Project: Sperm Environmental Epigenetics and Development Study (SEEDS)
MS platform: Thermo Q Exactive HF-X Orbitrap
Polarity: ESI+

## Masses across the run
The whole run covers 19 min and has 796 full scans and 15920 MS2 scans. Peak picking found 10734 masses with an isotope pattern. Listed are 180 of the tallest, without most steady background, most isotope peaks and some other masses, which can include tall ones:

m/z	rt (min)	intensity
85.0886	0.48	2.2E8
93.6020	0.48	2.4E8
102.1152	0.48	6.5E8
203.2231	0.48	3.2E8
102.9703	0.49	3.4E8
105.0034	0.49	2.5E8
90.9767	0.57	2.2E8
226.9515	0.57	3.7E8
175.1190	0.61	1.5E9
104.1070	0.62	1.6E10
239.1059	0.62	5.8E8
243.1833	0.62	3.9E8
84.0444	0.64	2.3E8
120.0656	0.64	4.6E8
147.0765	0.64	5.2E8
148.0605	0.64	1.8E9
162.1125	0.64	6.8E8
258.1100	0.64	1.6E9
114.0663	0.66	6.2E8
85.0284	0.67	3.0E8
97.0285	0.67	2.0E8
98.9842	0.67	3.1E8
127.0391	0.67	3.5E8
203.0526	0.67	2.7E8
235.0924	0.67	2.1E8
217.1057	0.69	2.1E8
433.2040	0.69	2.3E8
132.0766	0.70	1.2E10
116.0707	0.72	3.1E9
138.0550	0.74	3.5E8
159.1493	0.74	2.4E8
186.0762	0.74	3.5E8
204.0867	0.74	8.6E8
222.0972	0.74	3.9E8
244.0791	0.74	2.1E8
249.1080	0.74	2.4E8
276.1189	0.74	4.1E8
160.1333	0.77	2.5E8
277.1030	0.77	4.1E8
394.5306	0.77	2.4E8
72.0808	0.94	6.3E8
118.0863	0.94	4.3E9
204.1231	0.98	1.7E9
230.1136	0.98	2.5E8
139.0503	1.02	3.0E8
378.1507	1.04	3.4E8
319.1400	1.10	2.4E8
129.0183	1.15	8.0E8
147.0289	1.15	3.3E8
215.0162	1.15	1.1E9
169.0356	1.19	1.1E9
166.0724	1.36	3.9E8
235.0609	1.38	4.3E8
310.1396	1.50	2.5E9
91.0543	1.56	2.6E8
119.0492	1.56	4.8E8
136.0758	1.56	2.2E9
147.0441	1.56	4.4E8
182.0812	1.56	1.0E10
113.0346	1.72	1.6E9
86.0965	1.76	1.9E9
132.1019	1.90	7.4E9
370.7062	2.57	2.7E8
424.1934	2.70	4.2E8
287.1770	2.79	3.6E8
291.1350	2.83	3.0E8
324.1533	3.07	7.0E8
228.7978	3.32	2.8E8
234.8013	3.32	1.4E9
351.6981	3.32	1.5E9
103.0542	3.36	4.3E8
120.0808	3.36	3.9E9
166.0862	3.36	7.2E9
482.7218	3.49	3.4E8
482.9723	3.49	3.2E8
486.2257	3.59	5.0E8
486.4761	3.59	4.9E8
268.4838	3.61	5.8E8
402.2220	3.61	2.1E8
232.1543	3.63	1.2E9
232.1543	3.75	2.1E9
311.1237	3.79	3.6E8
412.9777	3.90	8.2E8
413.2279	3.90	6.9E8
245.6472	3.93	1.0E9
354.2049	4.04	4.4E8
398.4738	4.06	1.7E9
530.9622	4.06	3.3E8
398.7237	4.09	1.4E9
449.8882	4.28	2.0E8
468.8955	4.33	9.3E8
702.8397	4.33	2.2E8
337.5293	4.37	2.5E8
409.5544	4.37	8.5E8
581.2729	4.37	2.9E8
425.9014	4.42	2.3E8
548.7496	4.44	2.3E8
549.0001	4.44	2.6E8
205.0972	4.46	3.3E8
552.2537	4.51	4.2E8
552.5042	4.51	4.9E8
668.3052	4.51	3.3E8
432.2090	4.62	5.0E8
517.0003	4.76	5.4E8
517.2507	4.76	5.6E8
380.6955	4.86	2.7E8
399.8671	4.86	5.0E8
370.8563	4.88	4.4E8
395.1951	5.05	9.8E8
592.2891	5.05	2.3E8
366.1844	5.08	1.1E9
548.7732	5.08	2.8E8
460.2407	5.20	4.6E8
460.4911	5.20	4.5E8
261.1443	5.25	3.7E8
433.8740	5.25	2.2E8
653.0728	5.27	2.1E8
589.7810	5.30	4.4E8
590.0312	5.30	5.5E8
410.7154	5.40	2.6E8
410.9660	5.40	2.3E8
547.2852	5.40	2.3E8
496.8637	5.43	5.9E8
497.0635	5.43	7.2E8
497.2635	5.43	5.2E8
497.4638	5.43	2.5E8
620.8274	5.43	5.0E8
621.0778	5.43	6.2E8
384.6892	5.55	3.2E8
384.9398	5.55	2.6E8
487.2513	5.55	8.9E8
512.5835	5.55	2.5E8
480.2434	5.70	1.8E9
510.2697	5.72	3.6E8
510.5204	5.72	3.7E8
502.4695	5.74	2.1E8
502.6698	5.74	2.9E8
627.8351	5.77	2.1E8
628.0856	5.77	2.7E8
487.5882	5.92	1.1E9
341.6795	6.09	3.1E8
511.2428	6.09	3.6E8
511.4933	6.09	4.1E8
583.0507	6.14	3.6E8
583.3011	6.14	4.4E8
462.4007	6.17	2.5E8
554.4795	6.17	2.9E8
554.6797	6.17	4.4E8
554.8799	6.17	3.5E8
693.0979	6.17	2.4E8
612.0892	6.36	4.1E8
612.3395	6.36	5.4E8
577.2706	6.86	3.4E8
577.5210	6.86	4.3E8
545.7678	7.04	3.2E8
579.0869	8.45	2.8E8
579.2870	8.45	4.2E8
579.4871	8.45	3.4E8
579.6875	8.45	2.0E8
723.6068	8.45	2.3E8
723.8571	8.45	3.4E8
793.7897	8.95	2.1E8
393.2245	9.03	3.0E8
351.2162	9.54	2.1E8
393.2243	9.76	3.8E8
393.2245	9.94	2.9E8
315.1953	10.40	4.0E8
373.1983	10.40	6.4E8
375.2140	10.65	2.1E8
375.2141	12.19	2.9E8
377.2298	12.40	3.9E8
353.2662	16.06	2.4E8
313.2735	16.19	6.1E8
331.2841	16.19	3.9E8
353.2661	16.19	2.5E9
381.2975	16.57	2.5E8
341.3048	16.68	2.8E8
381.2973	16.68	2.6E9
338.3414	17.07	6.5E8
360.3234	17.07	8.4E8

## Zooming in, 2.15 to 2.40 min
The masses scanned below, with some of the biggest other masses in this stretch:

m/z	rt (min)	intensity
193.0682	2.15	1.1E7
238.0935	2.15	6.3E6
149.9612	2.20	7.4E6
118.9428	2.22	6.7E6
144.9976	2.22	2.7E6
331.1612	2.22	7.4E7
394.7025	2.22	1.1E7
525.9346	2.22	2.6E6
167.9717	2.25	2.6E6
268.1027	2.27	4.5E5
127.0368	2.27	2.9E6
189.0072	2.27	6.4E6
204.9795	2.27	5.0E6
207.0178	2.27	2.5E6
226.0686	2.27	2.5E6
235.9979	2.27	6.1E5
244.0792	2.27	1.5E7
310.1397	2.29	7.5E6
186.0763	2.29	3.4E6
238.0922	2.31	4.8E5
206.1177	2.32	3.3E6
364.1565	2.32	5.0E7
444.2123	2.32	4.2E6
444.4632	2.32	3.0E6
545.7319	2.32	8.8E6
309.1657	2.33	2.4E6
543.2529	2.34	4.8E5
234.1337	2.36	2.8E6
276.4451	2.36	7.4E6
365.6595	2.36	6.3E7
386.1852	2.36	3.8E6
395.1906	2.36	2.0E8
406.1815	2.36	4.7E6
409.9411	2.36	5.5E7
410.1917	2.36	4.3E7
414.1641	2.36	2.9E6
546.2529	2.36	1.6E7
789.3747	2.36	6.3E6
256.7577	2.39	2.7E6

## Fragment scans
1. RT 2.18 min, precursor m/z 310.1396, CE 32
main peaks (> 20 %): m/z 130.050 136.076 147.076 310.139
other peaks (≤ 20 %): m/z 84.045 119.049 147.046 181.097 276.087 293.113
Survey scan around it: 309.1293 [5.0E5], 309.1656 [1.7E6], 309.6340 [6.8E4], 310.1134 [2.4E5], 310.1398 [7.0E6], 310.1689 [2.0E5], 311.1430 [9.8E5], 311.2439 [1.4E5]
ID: Likely tyrosylglutamine, NC(=O)CCC(NC(=O)C(N)Cc1ccc(O)cc1)C(=O)O or a close isomer (C14H19N3O5, [M+H]+). Class: Carboxylic acids and derivatives.
Peaks: 310.139 precursor | 293.113 C14H17N2O5+ (NH3 lost) | 181.097 C9H13N2O2+ (C5H7NO3 lost) | 147.076 C5H11N2O3+ (C9H9NO2 lost) | 136.076 C8H10NO+ (C6H10N2O4 lost) | 130.050 C5H8NO3+ (C9H12N2O2 lost) | 119.049 C8H7O+ (C6H13N3O4 lost) | 84.045 C4H6NO+

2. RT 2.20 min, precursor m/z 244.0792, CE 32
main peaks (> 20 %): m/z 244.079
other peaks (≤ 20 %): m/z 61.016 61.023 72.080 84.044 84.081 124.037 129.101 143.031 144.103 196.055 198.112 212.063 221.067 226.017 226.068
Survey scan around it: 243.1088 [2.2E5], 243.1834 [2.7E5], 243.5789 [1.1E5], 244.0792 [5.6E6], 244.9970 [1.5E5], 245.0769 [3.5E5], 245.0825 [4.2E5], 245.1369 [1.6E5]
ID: Tentatively N-Acetyl-D-Mannosamine, CC(=O)NC(C=O)C(O)C(O)C(O)CO (C8H15NO6, [M+Na]+). Class: Organooxygen compounds.
Possible structures for C8H15NO6 [M+Na]+ (probability): 0.66 N-Acetyl-D-Mannosamine, CC(=O)NC(C=O)C(O)C(O)C(O)CO | 0.07 N-acetylglucosamine, CC(=O)NC1C(O)OC(CO)C(O)C1O | 0.27 not listed
Peaks: 244.079 precursor | 226.068 C8H13NNaO5+ (H2O lost) | 143.031 C4H8NaO4+ (C4H7NO2 lost) | 124.037 C4H7NNaO2+ (C4H8O4 lost) | 84.081 C5H10N+ (C3H5NaO6 lost) | 84.044 C4H6NO+ (C4H9NaO5 lost) | 72.080 C4H10N+ (C4H5NaO6 lost)

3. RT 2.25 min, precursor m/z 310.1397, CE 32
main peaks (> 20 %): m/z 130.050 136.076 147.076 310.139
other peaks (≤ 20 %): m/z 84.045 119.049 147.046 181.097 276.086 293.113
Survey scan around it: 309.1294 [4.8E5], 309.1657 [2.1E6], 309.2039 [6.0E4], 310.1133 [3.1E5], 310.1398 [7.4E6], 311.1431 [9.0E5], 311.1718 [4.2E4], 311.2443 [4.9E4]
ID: Likely tyrosylglutamine, NC(=O)CCC(NC(=O)C(N)Cc1ccc(O)cc1)C(=O)O or a close isomer (C14H19N3O5, [M+H]+). Class: Carboxylic acids and derivatives.
Peaks: 310.139 precursor | 293.113 C14H17N2O5+ (NH3 lost) | 181.097 C9H13N2O2+ (C5H7NO3 lost) | 147.076 C5H11N2O3+ (C9H9NO2 lost) | 136.076 C8H10NO+ (C6H10N2O4 lost) | 130.050 C5H8NO3+ (C9H12N2O2 lost) | 119.049 C8H7O+ (C6H13N3O4 lost) | 84.045 C4H6NO+

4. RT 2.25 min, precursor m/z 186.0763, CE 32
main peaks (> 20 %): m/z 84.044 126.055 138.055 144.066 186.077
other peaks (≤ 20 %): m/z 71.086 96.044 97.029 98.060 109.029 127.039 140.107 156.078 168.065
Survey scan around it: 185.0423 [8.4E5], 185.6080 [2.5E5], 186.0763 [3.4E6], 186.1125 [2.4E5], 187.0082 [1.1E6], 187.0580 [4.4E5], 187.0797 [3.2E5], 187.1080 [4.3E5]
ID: The ion is C8H12NO4+. Possibly formed in the source.
Peaks: 186.077 precursor | 168.065 C8H10NO3+ (H2O lost) | 144.066 C6H10NO3+ (C2H2O lost) | 138.055 C7H8NO2+ (CH4O2 lost) | 127.039 C6H7O3+ (C2H5NO lost) | 126.055 C6H8NO2+ (C2H4O2 lost) | 109.029 C6H5O2+ (C2H7NO2 lost) | 98.060 C5H8NO+ (C3H4O3 lost) | 97.029 C5H5O2+ (C3H7NO2 lost) | 96.044 C5H6NO+ (C3H6O3 lost) | 84.044 C4H6NO+ (C4H6O3 lost) | 71.086 C5H11+ (C3HNO4 lost)

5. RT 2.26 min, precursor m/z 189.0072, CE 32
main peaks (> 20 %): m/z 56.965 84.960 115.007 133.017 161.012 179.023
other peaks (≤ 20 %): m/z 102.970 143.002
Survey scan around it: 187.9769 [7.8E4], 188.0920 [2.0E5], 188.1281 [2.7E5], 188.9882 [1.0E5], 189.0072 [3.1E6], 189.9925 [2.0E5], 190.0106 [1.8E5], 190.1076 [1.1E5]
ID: Likely calcium adduct ion: CaC5H9O5+.

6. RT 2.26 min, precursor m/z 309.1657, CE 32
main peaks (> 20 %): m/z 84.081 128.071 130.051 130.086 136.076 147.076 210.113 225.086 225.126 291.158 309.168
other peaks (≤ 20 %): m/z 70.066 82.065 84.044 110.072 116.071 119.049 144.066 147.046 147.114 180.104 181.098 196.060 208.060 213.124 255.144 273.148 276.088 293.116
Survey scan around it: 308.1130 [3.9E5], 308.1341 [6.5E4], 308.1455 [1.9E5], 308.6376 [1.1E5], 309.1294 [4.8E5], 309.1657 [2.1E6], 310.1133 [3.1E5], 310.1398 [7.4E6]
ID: Low-mass fragments fit 147.114 C6H15N2O2+, 147.076 C5H11N2O3+, 130.086 C6H12NO2+, 128.071 C6H10NO2+, 84.081 C5H10N+, 84.044 C4H6NO+, 82.065 C5H8N+, 70.066 C4H8N+. Commonly read as 84.081 (lysine or pipecolate immonium), though other structures fit. No formula scored well. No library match.

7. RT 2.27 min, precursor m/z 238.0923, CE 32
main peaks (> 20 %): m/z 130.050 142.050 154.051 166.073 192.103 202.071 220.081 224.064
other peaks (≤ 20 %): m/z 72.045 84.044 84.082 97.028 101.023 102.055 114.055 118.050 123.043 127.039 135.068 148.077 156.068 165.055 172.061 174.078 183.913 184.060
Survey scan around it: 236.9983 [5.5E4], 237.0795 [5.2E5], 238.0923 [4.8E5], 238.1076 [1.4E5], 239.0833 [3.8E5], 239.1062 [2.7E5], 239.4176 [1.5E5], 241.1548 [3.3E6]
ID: C8H16NO7+; most likely C8H15NO7 as [M+H]+. No structure assigned.
Peaks: 220.081 C8H14NO6+ (H2O lost) | 202.071 C8H12NO5+ (2 H2O lost) | 184.060 C8H10NO4+ (3 H2O lost) | 172.061 C7H10NO4+ | 154.051 C7H8NO3+ | 142.050 C6H8NO3+ | 130.050 C5H8NO3+ (C3H8O4 lost) | 127.039 C6H7O3+ | 123.043 C7H7O2+ | 118.050 C4H8NO3+ (C4H8O4 lost) | 114.055 C5H8NO2+ (C3H8O5 lost) | 102.055 C4H8NO2+ (C4H8O5 lost) | 101.023 C4H5O3+ (C4H11NO4 lost) | 97.028 C5H5O2+ | 84.082 C5H10N+ (C3H6O7 lost) | 84.044 C4H6NO+ (C4H10O6 lost) | 72.045 C3H6NO+ (C5H10O6 lost)

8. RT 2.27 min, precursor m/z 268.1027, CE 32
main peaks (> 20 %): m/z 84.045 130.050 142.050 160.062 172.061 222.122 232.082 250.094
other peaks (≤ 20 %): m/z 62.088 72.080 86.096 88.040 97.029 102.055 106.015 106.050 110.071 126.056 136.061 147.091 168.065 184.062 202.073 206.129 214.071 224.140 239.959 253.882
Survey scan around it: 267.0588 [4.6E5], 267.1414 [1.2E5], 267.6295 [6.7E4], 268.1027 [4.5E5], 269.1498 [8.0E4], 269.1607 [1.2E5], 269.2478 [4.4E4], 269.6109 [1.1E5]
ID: C9H18NO8+; most likely C9H17NO8 as [M+H]+. No structure assigned.
Possible structures for C9H17NO8 [M+H]+ (probability): 0.47 Neuraminic acid, NC1C(O)CC(O)(C(=O)O)OC1C(O)C(O)CO | 0.20 5-amino-4,6,7,8,9-pentahydroxy-2-oxononanoic acid, NC(C(O)CC(=O)C(=O)O)C(O)C(O)C(O)CO | 0.33 not listed
Peaks: 232.082 C9H14NO6+ (2 H2O lost) | 214.071 C9H12NO5+ (3 H2O lost) | 172.061 C7H10NO4+ | 168.065 C8H10NO3+ | 142.050 C6H8NO3+ | 136.061 C4H10NO4+ (C5H8O4 lost) | 130.050 C5H8NO3+ (C4H10O5 lost) | 126.056 C6H8NO2+ | 106.050 C3H8NO3+ (C6H10O5 lost) | 102.055 C4H8NO2+ (C5H10O6 lost) | 97.029 C5H5O2+ | 88.040 C3H6NO2+ (C6H12O6 lost) | 86.096 C5H12N+ (C4H6O8 lost) | 84.045 C4H6NO+ (C5H12O7 lost) | 72.080 C4H10N+ (C5H8O8 lost)

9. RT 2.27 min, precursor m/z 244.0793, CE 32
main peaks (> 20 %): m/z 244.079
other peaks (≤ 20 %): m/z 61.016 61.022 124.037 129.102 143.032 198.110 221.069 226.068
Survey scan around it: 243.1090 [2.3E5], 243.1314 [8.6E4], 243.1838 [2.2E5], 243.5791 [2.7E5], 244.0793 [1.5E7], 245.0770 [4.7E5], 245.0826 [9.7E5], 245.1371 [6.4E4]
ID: Tentatively N-Acetyl-D-Mannosamine, CC(=O)NC(C=O)C(O)C(O)C(O)CO (C8H15NO6, [M+Na]+). Class: Organooxygen compounds.
Possible structures for C8H15NO6 [M+Na]+ (probability): 0.68 N-Acetyl-D-Mannosamine, CC(=O)NC(C=O)C(O)C(O)C(O)CO | 0.07 N-acetylglucosamine, CC(=O)NC1C(O)OC(CO)C(O)C1O | 0.25 not listed
Peaks: 244.079 precursor | 226.068 C8H13NNaO5+ (H2O lost) | 143.032 C4H8NaO4+ (C4H7NO2 lost) | 124.037 C4H7NNaO2+ (C4H8O4 lost)

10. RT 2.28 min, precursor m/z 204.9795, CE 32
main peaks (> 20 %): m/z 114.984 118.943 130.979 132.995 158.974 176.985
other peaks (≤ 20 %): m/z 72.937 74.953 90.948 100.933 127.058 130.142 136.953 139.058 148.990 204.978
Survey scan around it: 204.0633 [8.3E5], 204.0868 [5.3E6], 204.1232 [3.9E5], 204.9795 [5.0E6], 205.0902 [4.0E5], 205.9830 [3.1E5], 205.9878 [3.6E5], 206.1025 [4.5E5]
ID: Reads as inorganic or metal-containing ion.

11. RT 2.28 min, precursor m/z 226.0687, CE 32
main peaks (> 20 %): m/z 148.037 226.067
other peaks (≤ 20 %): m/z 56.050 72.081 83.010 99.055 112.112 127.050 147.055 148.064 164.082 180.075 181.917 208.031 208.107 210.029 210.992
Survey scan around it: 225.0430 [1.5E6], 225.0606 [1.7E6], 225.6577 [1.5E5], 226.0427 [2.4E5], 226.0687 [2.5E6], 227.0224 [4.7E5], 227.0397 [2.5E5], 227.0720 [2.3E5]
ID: Low-mass fragments fit 72.081 C4H10N+. No formula scored well. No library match.

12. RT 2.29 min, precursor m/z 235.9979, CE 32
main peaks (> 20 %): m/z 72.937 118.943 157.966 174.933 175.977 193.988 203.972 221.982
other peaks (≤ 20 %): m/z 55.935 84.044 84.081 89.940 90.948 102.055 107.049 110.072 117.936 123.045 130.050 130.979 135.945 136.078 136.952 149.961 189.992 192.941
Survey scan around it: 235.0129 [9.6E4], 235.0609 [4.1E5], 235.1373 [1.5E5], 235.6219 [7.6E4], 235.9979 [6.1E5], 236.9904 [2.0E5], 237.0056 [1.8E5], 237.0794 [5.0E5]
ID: Reads as inorganic or metal-containing ion.

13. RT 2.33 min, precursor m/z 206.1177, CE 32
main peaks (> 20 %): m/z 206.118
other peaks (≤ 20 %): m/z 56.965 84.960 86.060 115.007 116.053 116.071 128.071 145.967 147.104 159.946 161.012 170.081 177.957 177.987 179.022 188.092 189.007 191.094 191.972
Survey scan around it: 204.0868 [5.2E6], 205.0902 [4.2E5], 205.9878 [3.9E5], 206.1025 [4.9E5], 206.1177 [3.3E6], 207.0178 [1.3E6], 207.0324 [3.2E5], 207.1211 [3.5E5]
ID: Ion formula probably C12H16NO2+. This spectrum alone may not be enough to confirm it.

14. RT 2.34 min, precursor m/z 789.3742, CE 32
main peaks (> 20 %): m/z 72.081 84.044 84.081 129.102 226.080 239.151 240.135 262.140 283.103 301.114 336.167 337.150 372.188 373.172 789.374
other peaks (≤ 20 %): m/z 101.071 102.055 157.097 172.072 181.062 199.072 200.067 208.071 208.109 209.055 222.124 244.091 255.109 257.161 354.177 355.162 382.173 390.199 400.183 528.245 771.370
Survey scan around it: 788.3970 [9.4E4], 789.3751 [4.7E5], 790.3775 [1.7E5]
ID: C31H53N10O14+; most likely C31H52N10O14 as [M+H]+. No structure assigned.
Possible structures for C31H52N10O14 [M+H]+ (probability): 0.11 CC(C)C(NC(=O)CNC(=O)C(CC(N)=O)NC(=O)C(N)CCC(=O)O)C(=O)NC(CCC(N)=O)C(=O)NC(CCCCN)C(=O)NC(CC(=O)O)C(=O)O (in silico) | 0.89 not listed
Peaks: 789.374 precursor | 262.140 C10H20N3O5+ | 257.161 C11H21N4O3+ | 240.135 C11H18N3O3+ | 239.151 C11H19N4O2+ | 222.124 C11H16N3O2+ | 209.055 C9H9N2O4+ | 208.109 C10H14N3O2+ | 199.072 C8H11N2O4+ | 181.062 C8H9N2O3+ | 172.072 C6H10N3O3+ | 157.097 C7H13N2O2+ | 129.102 C6H13N2O+ | 102.055 C4H8NO2+ | 101.071 C4H9N2O+ | 84.081 C5H10N+ | 84.044 C4H6NO+ | 72.081 C4H10N+

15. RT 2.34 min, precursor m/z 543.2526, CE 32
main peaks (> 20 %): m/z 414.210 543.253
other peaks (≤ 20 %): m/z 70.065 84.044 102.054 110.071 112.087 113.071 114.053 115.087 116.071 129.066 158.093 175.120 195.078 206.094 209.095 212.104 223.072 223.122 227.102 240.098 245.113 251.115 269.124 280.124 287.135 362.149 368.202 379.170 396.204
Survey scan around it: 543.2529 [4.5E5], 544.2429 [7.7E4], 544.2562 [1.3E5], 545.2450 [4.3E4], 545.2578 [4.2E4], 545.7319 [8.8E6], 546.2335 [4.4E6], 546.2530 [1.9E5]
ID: C21H35N8O9+; most likely C21H34N8O9 as [M+H]+. No structure assigned. Class: Polypeptides.
Possible structures for C21H34N8O9 [M+H]+ (probability): 0.22 N=C(N)NCCCC(NC(=O)C(CCC(N)=O)NC(=O)C1CCC(=O)N1)C(=O)NC(CCC(=O)O)C(=O)O (in silico) | 0.78 not listed
Peaks: 543.253 precursor | 414.210 C16H28N7O6+ (C5H7NO3 lost) | 269.124 C11H17N4O4+ | 251.115 C11H15N4O3+ | 245.113 C10H17N2O5+ | 240.098 C10H14N3O4+ | 227.102 C10H15N2O4+ | 223.072 C10H11N2O4+ | 212.104 C11H16O4+• | 209.095 C13H11N3+• | 195.078 C12H9N3+• | 175.120 C6H15N4O2+ | 158.093 C6H12N3O2+ | 129.066 C5H9N2O2+ | 116.071 C5H10NO2+ | 115.087 C5H11N2O+ | 113.071 C5H9N2O+ | 112.087 C5H10N3+ | 110.071 C5H8N3+ | 102.054 C4H8NO2+ | 84.044 C4H6NO+ | 70.065 C4H8N+

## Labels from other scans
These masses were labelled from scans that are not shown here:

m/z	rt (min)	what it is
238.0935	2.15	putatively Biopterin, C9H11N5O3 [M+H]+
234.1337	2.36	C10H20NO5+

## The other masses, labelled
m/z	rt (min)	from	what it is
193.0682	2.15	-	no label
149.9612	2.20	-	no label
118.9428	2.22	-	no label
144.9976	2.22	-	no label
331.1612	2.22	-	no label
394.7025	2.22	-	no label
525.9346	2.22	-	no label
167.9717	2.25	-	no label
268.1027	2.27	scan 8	probably C9H17NO8 [M+H]+
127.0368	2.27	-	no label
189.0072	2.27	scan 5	probably a calcium adduct ion
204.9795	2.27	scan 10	probably an inorganic or metal-containing ion
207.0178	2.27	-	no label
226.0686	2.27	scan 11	no label
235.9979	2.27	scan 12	probably an inorganic or metal-containing ion
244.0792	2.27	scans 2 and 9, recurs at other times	tentatively N-Acetyl-D-Mannosamine, C8H15NO6 [M+Na]+ (perhaps background, or a peak's tail)
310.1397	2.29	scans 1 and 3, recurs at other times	likely tyrosylglutamine or an isomer, C14H19N3O5 [M+H]+ (perhaps background, or a peak's tail)
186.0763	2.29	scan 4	C8H12NO4+
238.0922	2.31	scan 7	probably C8H15NO7 [M+H]+
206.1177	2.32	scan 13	tentatively C12H16NO2+
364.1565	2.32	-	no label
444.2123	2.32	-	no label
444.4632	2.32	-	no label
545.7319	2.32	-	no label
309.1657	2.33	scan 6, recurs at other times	no label (perhaps background, or a peak's tail)
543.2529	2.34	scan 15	probably C21H34N8O9 [M+H]+
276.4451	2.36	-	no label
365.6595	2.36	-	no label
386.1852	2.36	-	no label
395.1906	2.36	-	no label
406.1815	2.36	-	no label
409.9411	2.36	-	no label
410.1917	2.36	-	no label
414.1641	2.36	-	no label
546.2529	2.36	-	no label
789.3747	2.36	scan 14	probably C31H52N10O14 [M+H]+
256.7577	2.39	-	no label